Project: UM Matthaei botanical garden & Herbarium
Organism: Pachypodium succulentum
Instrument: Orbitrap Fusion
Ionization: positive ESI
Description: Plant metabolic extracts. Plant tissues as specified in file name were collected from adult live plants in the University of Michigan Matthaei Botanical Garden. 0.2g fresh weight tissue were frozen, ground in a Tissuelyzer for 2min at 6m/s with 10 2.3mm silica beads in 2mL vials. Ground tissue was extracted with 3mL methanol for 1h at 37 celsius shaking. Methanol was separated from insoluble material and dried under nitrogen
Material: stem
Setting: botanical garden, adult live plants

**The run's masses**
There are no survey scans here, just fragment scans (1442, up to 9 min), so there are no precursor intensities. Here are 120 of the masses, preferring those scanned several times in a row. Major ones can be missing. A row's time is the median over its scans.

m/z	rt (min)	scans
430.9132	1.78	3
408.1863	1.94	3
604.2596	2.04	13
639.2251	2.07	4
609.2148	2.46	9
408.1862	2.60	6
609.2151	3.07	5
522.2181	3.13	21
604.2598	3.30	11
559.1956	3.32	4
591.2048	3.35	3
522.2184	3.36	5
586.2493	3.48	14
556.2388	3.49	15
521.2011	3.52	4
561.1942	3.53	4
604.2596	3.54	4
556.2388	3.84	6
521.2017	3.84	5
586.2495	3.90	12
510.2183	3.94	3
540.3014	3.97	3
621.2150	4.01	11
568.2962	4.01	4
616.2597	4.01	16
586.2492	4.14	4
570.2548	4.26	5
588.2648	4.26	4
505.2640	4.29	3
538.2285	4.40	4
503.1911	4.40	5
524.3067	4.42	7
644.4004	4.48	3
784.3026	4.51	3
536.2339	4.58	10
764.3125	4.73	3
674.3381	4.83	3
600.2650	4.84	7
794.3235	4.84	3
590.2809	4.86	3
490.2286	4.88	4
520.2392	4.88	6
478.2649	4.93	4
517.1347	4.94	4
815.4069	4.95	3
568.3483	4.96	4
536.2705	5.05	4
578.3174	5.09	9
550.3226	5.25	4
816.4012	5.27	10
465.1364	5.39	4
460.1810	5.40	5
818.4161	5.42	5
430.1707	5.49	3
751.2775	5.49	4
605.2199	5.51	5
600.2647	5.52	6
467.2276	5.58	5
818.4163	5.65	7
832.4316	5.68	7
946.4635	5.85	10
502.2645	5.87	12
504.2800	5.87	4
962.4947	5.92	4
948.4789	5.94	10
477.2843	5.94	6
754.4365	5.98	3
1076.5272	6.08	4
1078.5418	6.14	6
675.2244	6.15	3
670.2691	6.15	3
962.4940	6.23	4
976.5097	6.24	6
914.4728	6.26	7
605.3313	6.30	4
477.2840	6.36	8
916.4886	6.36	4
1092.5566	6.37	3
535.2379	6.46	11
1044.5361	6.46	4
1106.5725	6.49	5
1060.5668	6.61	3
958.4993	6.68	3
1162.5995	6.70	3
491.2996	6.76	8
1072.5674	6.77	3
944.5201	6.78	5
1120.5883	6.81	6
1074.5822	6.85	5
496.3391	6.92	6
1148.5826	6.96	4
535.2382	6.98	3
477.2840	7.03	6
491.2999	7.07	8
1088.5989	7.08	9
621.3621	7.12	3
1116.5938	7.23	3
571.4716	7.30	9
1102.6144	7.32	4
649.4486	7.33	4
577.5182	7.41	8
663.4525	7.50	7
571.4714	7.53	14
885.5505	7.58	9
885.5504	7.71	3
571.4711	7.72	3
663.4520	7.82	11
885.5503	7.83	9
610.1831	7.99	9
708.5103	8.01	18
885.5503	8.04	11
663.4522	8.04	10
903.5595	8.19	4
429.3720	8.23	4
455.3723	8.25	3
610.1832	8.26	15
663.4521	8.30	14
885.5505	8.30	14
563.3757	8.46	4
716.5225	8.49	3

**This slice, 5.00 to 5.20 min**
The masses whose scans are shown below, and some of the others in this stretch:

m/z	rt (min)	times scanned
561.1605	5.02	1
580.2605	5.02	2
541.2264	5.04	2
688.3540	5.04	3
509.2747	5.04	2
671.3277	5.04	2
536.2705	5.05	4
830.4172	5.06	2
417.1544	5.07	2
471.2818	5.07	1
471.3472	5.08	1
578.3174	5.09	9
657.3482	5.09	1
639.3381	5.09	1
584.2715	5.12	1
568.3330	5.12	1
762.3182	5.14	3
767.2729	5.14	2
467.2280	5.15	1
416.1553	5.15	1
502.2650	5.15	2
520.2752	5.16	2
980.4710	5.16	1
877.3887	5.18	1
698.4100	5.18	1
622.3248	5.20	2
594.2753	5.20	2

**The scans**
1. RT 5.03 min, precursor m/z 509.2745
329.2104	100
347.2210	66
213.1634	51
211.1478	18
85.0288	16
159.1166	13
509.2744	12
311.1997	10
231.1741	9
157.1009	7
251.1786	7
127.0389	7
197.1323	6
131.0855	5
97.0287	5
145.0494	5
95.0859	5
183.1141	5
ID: Ion C27H41O9+, likely [M+H]+ of C27H40O9; structure open. Confidence 0.83.
Annotated peaks:
509.2744 C27H41O9+ (precursor)
347.2210 C21H31O4+
329.2104 C21H29O3+
311.1997 C21H27O2+
251.1786 C19H23+
231.1741 C16H23O+
213.1634 C16H21+
211.1478 C16H19+
197.1323 C15H17+
159.1166 C12H15+
157.1009 C12H13+
131.0855 C10H11+
127.0389 C6H7O3+
97.0287 C5H5O2+
95.0859 C7H11+
85.0288 C4H5O2+

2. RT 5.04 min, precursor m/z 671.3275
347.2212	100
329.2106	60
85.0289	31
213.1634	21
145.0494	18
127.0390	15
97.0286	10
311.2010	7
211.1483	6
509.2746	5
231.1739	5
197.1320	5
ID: Ion C33H51O14+, likely [M+H]+ of C33H50O14; structure open. Confidence 0.90.
Annotated peaks:
509.2746 C27H41O9+
347.2212 C21H31O4+
329.2106 C21H29O3+
311.2010 C21H27O2+
231.1739 C16H23O+
213.1634 C16H21+
211.1483 C16H19+
197.1320 C15H17+
127.0390 C6H7O3+
97.0286 C5H5O2+
85.0289 C4H5O2+

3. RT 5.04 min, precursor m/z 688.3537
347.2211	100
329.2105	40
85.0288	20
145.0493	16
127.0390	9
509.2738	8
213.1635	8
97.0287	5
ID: Comes out with scan 2, and the two masses fit one molecule, C33H50O14, as [M+H]+ there and [M+NH4]+ here. The ion is then C33H54NO14+.
Annotated peaks:
347.2211 C21H31O4+
329.2105 C21H29O3+
127.0390 C6H7O3+
97.0287 C5H5O2+
85.0288 C4H5O2+

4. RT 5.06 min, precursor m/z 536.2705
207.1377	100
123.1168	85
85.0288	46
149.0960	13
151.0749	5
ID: Ion C24H42NO12+, likely [M+NH4]+ of C24H38O12; structure open. Confidence 0.99.
Annotated peaks:
207.1377 C13H19O2+
151.0749 C9H11O2+
149.0960 C10H13O+
123.1168 C9H15+
85.0288 C4H5O2+
Chance of each structure for C24H38O12 [M+NH4]+:
CC(=O)C=C=C1C(C)(C)CC(O)CC1(C)OC1OC(COC2OCC(O)(CO)C2O)C(O)C(O)C1O: 18%
CC(=O)C=CC12OC1(C)CC(OC1OC(COC3OCC(O)(CO)C3O)C(O)C(O)C1O)CC2(C)C: 4%
something else: 78%

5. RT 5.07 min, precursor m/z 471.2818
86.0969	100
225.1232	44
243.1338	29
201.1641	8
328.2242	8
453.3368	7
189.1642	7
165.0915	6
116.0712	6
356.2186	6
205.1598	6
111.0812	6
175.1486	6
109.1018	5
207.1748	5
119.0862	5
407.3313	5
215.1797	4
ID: Ion C22H39N4O7+, likely [M+H]+ of C22H38N4O7; structure open. This scan alone may not settle the call. Confidence 0.84.
Annotated peaks:
356.2186 C17H30N3O5+
243.1338 C11H19N2O4+
225.1232 C11H17N2O3+
215.1797 C16H23+
207.1748 C14H23O+
201.1641 C15H21+
189.1642 C14H21+
175.1486 C13H19+
165.0915 C10H13O2+
119.0862 C9H11+
116.0712 C5H10NO2+
111.0812 C7H11O+
109.1018 C8H13+
86.0969 C5H12N+

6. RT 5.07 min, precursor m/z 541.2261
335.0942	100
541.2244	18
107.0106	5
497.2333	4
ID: Elutes with scan 4, and together they fit one molecule, C24H38O12, as [M+NH4]+ there and [M+Na]+ here. So this ion is probably C24H38NaO12+.
Annotated peaks:
541.2244 C24H38NaO12+ (precursor)
497.2333 C23H38NaO10+
335.0942 C11H20NaO10+
107.0106 C4H4NaO2+

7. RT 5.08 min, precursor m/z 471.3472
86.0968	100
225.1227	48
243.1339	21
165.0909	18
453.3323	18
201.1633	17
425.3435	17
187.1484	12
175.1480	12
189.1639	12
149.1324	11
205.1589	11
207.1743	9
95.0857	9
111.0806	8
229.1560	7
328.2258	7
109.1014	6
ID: By mass alone: 149.1324 C11H17+, 111.0806 C7H11O+, 109.1014 C8H13+, 95.0857 C7H11+, 86.0968 C5H12N+. Commonly read as 86.0968 (leucine or isoleucine immonium), though other structures fit.

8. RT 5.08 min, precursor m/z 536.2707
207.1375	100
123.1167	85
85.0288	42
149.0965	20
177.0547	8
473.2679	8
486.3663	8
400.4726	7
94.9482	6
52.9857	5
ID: Ion C24H42NO12+, likely [M+NH4]+ of C24H38O12; structure open. Confidence 0.98.
Annotated peaks:
207.1375 C13H19O2+
177.0547 C10H9O3+
149.0965 C10H13O+
123.1167 C9H15+
85.0288 C4H5O2+
Chance of each structure for C24H38O12 [M+NH4]+:
CC(=O)C=C=C1C(C)(C)CC(O)CC1(C)OC1OC(COC2OCC(O)(CO)C2O)C(O)C(O)C1O: 18%
CC(=O)C=CC12OC1(C)CC(OC1OC(COC3OCC(O)(CO)C3O)C(O)C(O)C1O)CC2(C)C: 4%
something else: 78%

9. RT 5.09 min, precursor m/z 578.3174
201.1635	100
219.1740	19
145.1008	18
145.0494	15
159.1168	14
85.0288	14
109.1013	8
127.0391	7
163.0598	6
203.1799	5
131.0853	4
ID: Ion C27H48NO12+, likely [M+NH4]+ of C27H44O12; structure open. Confidence 0.99.
Annotated peaks:
219.1740 C15H23O+
203.1799 C15H23+
201.1635 C15H21+
163.0598 C6H11O5+
159.1168 C12H15+
145.1008 C11H13+
131.0853 C10H11+
127.0391 C6H7O3+
109.1013 C8H13+
85.0288 C4H5O2+

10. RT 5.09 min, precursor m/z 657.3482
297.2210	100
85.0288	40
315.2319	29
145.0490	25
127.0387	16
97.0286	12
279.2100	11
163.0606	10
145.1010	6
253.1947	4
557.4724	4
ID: Ion C33H53O13+, likely [M+H]+ of C33H52O13; structure open. Confidence 0.79. Likely class: Steroids and steroid derivatives.
Annotated peaks:
315.2319 C21H31O2+
297.2210 C21H29O+
279.2100 C21H27+
253.1947 C19H25+
163.0606 C6H11O5+
145.1010 C11H13+
127.0387 C6H7O3+
97.0286 C5H5O2+
85.0288 C4H5O2+
Chance of each structure for C33H52O13 [M+H]+:
Carumbelloside I, CC(=O)C1CCC2(O)C3CC=C4CC(OC5OC(COC6OC(CO)C(O)C(O)C6O)C(O)C(O)C5O)CCC4(C)C3CCC12C: 29%
CC(=O)C1CCC2(O)C3CC=C4CC(OC5OC(CO)C(OC6OC(CO)C(O)C(O)C6O)C(O)C5O)CCC4(C)C3CCC12C: 6%
something else: 65%

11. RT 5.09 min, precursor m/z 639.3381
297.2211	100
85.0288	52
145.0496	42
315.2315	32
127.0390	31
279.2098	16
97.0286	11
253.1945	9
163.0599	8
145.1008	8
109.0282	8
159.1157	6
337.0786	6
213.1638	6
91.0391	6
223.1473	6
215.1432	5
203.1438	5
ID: Comes out with scan 10, and the two masses fit one molecule, C33H52O13, as [M+H]+ there and [M+H-H2O]+ here. The ion is then C33H51O12+.
Annotated peaks:
315.2315 C21H31O2+
297.2211 C21H29O+
279.2098 C21H27+
253.1945 C19H25+
223.1473 C17H19+
215.1432 C15H19O+
213.1638 C16H21+
203.1438 C14H19O+
163.0599 C6H11O5+
159.1157 C12H15+
145.1008 C11H13+
127.0390 C6H7O3+
109.0282 C6H5O2+
97.0286 C5H5O2+
91.0391 C3H7O3+
85.0288 C4H5O2+

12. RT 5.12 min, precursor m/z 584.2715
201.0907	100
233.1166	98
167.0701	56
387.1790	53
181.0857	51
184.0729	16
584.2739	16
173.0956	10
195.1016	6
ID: Ion C28H42NO12+, likely [M+NH4]+ of C28H38O12; structure open. Confidence 0.93.
Annotated peaks:
584.2739 C28H42NO12+ (precursor)
387.1790 C22H27O6+
233.1166 C14H17O3+
201.0907 C13H13O2+
195.1016 C11H15O3+
181.0857 C10H13O3+
173.0956 C12H13O+
167.0701 C9H11O3+
Chance of each structure for C28H38O12 [M+NH4]+:
COc1cc(C2OC(c3cc(OC)c(OC4OC(CO)C(O)C(O)C4O)c(OC)c3)C(C)C2C)cc(OC)c1O (in silico): 14%
something else: 86%

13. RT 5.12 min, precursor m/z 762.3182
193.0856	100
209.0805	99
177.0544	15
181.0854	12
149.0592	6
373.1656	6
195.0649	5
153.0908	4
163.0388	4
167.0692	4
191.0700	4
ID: Ion C34H52NO18+, likely [M+NH4]+ of C34H48O18; structure open. Confidence 0.99.
Annotated peaks:
373.1656 C21H25O6+
209.0805 C11H13O4+
195.0649 C10H11O4+
193.0856 C11H13O3+
191.0700 C11H11O3+
181.0854 C10H13O3+
177.0544 C10H9O3+
167.0692 C9H11O3+
163.0388 C9H7O3+
153.0908 C9H13O2+
149.0592 C9H9O2+

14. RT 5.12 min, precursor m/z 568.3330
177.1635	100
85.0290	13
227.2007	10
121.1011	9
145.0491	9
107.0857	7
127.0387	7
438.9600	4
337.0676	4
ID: Tentative composition C26H50NO12+. Confidence 0.83.
Annotated peaks:
227.2007 C14H27O2+
177.1635 C13H21+
127.0387 C6H7O3+
121.1011 C9H13+
107.0857 C8H11+
85.0290 C4H5O2+

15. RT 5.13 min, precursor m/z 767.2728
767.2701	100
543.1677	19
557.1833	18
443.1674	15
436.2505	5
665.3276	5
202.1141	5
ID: Appears at about the same time as scan 13, and together they fit one molecule, C34H48O18, as [M+NH4]+ there and [M+Na]+ here. That would make the ion C34H48NaO18+.
Annotated peaks:
767.2701 C34H48NaO18+ (precursor)
543.1677 C22H32NaO14+
443.1674 C22H28NaO8+
Chance of each structure for C34H48O18 [M+Na]+:
COc1cc(C=CCO)cc(OC)c1OC(COC1OC(CO)C(O)C(O)C1O)Cc1cc(OC)c(OC2OC(CO)C(O)C(O)C2O)c(OC)c1: 27%
COc1cc(CC2COC(O)C2Cc2cc(OC)c(OC3OC(CO)C(O)C(O)C3O)c(OC)c2)cc(OC)c1OC1OC(CO)C(O)C(O)C1O: 6%
something else: 67%

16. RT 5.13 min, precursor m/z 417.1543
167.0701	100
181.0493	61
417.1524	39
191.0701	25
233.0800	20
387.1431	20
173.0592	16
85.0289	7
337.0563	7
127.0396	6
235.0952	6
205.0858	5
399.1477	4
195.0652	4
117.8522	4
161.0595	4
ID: [M+H-H2O]+ of C22H26O9; best candidate, uncertain: Ciwujiatone, COc1cc(C(=O)C2COC(c3cc(OC)c(O)c(OC)c3)C2CO)cc(OC)c1O. Confidence 0.58. Likely class: Furanoid lignans.
Annotated peaks:
417.1524 C22H25O8+ (precursor)
387.1431 C21H23O7+
235.0952 C13H15O4+
233.0800 C13H13O4+
205.0858 C12H13O3+
195.0652 C10H11O4+
191.0701 C11H11O3+
181.0493 C9H9O4+
173.0592 C11H9O2+
167.0701 C9H11O3+
161.0595 C10H9O2+
127.0396 C6H7O3+
85.0289 C4H5O2+
Chance of each structure for C22H26O9 [M+H-H2O]+:
Ciwujiatone, COc1cc(C(=O)C2COC(c3cc(OC)c(O)c(OC)c3)C2CO)cc(OC)c1O: 58%
COc1cc(C2OCC3C2COC3(O)c2cc(OC)c(O)c(OC)c2)cc(OC)c1O (in silico): 3%
something else: 39%

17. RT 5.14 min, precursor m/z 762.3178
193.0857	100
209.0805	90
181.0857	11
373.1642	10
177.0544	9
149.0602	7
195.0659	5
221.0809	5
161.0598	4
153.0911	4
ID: Ion C34H52NO18+, likely [M+NH4]+ of C34H48O18; structure open. Confidence 0.99.
Annotated peaks:
373.1642 C21H25O6+
221.0809 C12H13O4+
209.0805 C11H13O4+
195.0659 C10H11O4+
193.0857 C11H13O3+
181.0857 C10H13O3+
177.0544 C10H9O3+
161.0598 C10H9O2+
153.0911 C9H13O2+
149.0602 C9H9O2+

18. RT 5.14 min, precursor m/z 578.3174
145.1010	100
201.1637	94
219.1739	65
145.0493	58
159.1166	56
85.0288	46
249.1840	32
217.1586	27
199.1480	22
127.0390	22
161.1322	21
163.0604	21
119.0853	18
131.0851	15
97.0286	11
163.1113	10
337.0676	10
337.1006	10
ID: Ion C27H48NO12+, likely [M+NH4]+ of C27H44O12; structure open. Confidence 0.94.
Annotated peaks:
249.1840 C16H25O2+
219.1739 C15H23O+
217.1586 C15H21O+
201.1637 C15H21+
199.1480 C15H19+
163.1113 C11H15O+
163.0604 C6H11O5+
161.1322 C12H17+
159.1166 C12H15+
145.1010 C11H13+
131.0851 C10H11+
127.0390 C6H7O3+
119.0853 C9H11+
97.0286 C5H5O2+
85.0288 C4H5O2+

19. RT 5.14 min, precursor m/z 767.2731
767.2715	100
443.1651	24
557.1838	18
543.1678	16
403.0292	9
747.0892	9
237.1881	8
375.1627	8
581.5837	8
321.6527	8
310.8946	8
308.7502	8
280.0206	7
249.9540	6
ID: Elutes with scan 13, and together they fit one molecule, C34H48O18, as [M+NH4]+ there and [M+Na]+ here. So this ion is probably C34H48NaO18+.

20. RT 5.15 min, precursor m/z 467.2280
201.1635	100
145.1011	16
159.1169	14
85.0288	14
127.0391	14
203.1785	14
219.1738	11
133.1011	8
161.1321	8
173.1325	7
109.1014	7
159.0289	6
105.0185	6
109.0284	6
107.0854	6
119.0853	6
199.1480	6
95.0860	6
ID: Composition C24H35O9+; not identified further. Confidence 0.99.
Annotated peaks:
219.1738 C15H23O+
203.1785 C15H23+
201.1635 C15H21+
199.1480 C15H19+
173.1325 C13H17+
161.1321 C12H17+
159.1169 C12H15+
159.0289 C6H7O5+
145.1011 C11H13+
133.1011 C10H13+
127.0391 C6H7O3+
119.0853 C9H11+
109.1014 C8H13+
109.0284 C6H5O2+
107.0854 C8H11+
105.0185 C3H5O4+
95.0860 C7H11+
85.0288 C4H5O2+

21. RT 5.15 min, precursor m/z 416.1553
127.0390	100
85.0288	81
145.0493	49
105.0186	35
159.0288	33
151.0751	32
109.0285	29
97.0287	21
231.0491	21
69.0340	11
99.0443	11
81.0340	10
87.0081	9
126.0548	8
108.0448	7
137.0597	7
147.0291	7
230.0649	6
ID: Ion C18H26NO10+, likely [M+NH4]+ of C18H22O10; structure open. Confidence 0.98.
Annotated peaks:
231.0491 C9H11O7+
230.0649 C9H12NO6+
159.0288 C6H7O5+
151.0751 C9H11O2+
147.0291 C5H7O5+
137.0597 C8H9O2+
127.0390 C6H7O3+
109.0285 C6H5O2+
105.0186 C3H5O4+
99.0443 C5H7O2+
97.0287 C5H5O2+
87.0081 C3H3O3+
85.0288 C4H5O2+
81.0340 C5H5O+
69.0340 C4H5O+

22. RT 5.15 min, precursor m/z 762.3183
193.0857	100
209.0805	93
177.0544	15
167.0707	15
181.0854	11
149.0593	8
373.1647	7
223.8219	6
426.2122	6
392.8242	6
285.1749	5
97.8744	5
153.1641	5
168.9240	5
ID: Ion C34H52NO18+, likely [M+NH4]+ of C34H48O18; structure open. Confidence 0.98.
Annotated peaks:
426.2122 C21H32NO8+
373.1647 C21H25O6+
209.0805 C11H13O4+
193.0857 C11H13O3+
181.0854 C10H13O3+
177.0544 C10H9O3+
167.0707 C9H11O3+
153.1641 C11H21+
149.0593 C9H9O2+

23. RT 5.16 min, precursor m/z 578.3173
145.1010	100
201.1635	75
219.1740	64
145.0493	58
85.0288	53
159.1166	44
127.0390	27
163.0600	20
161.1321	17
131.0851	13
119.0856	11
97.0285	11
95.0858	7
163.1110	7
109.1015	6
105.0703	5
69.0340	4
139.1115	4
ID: Ion C27H48NO12+, likely [M+NH4]+ of C27H44O12; structure open. Confidence 0.98.
Annotated peaks:
219.1740 C15H23O+
201.1635 C15H21+
163.1110 C11H15O+
163.0600 C6H11O5+
161.1321 C12H17+
159.1166 C12H15+
145.1010 C11H13+
139.1115 C9H15O+
131.0851 C10H11+
127.0390 C6H7O3+
119.0856 C9H11+
109.1015 C8H13+
105.0703 C8H9+
97.0285 C5H5O2+
95.0858 C7H11+
85.0288 C4H5O2+
69.0340 C4H5O+

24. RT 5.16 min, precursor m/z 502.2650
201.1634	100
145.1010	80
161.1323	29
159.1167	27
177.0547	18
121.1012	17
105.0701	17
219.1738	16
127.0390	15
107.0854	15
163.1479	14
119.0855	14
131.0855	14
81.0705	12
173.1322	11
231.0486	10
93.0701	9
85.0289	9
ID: Ion C24H40NO10+, likely [M+NH4]+ of C24H36O10; structure open. Confidence 0.95.
Annotated peaks:
219.1738 C15H23O+
201.1634 C15H21+
177.0547 C10H9O3+
173.1322 C13H17+
163.1479 C12H19+
161.1323 C12H17+
159.1167 C12H15+
145.1010 C11H13+
131.0855 C10H11+
127.0390 C6H7O3+
121.1012 C9H13+
119.0855 C9H11+
107.0854 C8H11+
105.0701 C8H9+
93.0701 C7H9+
85.0289 C4H5O2+
81.0705 C6H9+

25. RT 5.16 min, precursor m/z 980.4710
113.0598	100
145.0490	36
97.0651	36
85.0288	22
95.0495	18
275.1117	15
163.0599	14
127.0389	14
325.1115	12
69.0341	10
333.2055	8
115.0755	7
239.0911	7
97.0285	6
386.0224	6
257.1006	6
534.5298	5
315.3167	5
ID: By mass alone: 127.0389 C6H7O3+, 115.0755 C6H11O2+, 113.0598 C6H9O2+, 97.0651 C6H9O+, 97.0285 C5H5O2+, 95.0495 C6H7O+, 85.0288 C4H5O2+, 69.0341 C4H5O+.

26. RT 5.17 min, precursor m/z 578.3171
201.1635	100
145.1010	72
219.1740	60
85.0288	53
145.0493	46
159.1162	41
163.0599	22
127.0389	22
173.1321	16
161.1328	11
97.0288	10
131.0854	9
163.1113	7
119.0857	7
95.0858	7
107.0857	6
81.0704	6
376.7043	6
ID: Ion C27H48NO12+, likely [M+NH4]+ of C27H44O12; structure open. Confidence 0.97.
Annotated peaks:
219.1740 C15H23O+
201.1635 C15H21+
173.1321 C13H17+
163.1113 C11H15O+
163.0599 C6H11O5+
161.1328 C12H17+
159.1162 C12H15+
145.1010 C11H13+
131.0854 C10H11+
127.0389 C6H7O3+
119.0857 C9H11+
107.0857 C8H11+
97.0288 C5H5O2+
95.0858 C7H11+
85.0288 C4H5O2+
81.0704 C6H9+

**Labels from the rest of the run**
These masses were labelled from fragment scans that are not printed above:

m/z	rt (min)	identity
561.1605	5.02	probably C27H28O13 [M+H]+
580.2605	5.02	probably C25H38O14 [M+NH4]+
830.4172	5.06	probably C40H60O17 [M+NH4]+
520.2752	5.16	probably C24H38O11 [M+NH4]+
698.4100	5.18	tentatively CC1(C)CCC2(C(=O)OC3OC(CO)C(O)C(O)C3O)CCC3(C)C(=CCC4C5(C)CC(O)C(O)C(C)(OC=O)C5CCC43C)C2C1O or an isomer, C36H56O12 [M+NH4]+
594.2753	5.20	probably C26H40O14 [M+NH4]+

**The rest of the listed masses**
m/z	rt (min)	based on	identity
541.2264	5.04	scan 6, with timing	probably [M+Na]+ of the molecule that gives 536.2705 (C24H38O12)
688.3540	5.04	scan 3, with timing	probably [M+NH4]+ of the molecule that gives 671.3277 (C33H50O14)
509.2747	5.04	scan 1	probably C27H40O9 [M+H]+
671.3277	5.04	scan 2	probably C33H50O14 [M+H]+
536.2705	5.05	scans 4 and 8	probably C24H38O12 [M+NH4]+
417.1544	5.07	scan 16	tentatively Ciwujiatone, C22H26O9 [M+H-H2O]+
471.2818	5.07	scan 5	probably C22H38N4O7 [M+H]+
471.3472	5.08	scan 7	no label
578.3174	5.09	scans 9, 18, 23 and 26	probably C27H44O12 [M+NH4]+
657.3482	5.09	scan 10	probably C33H52O13 [M+H]+
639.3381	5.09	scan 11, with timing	probably [M+H-H2O]+ of the molecule that gives 657.3482 (C33H52O13)
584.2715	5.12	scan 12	probably C28H38O12 [M+NH4]+
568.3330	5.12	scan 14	tentatively C26H50NO12+
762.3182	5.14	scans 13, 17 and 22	probably C34H48O18 [M+NH4]+
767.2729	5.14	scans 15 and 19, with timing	probably [M+Na]+ of the molecule that gives 762.3182 (C34H48O18)
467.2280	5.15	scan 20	C24H35O9+
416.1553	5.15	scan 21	probably C18H22O10 [M+NH4]+
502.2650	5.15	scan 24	probably C24H36O10 [M+NH4]+
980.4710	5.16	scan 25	no label
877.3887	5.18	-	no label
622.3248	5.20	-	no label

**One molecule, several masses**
- At 5.04 min, 2 masses probably come from one molecule, C33H50O14: 671.3277 [M+H]+ and 688.3540 [M+NH4]+.
- At 5.05 min, 2 masses probably come from one molecule, C24H38O12: 536.2705 [M+NH4]+ and 541.2264 [M+Na]+.
- At 5.09 min, 2 masses probably come from one molecule, C33H52O13: 657.3482 [M+H]+ and 639.3381 [M+H-H2O]+.
- At 5.14 min, 2 masses probably come from one molecule, C34H48O18: 762.3182 [M+NH4]+ and 767.2729 [M+Na]+.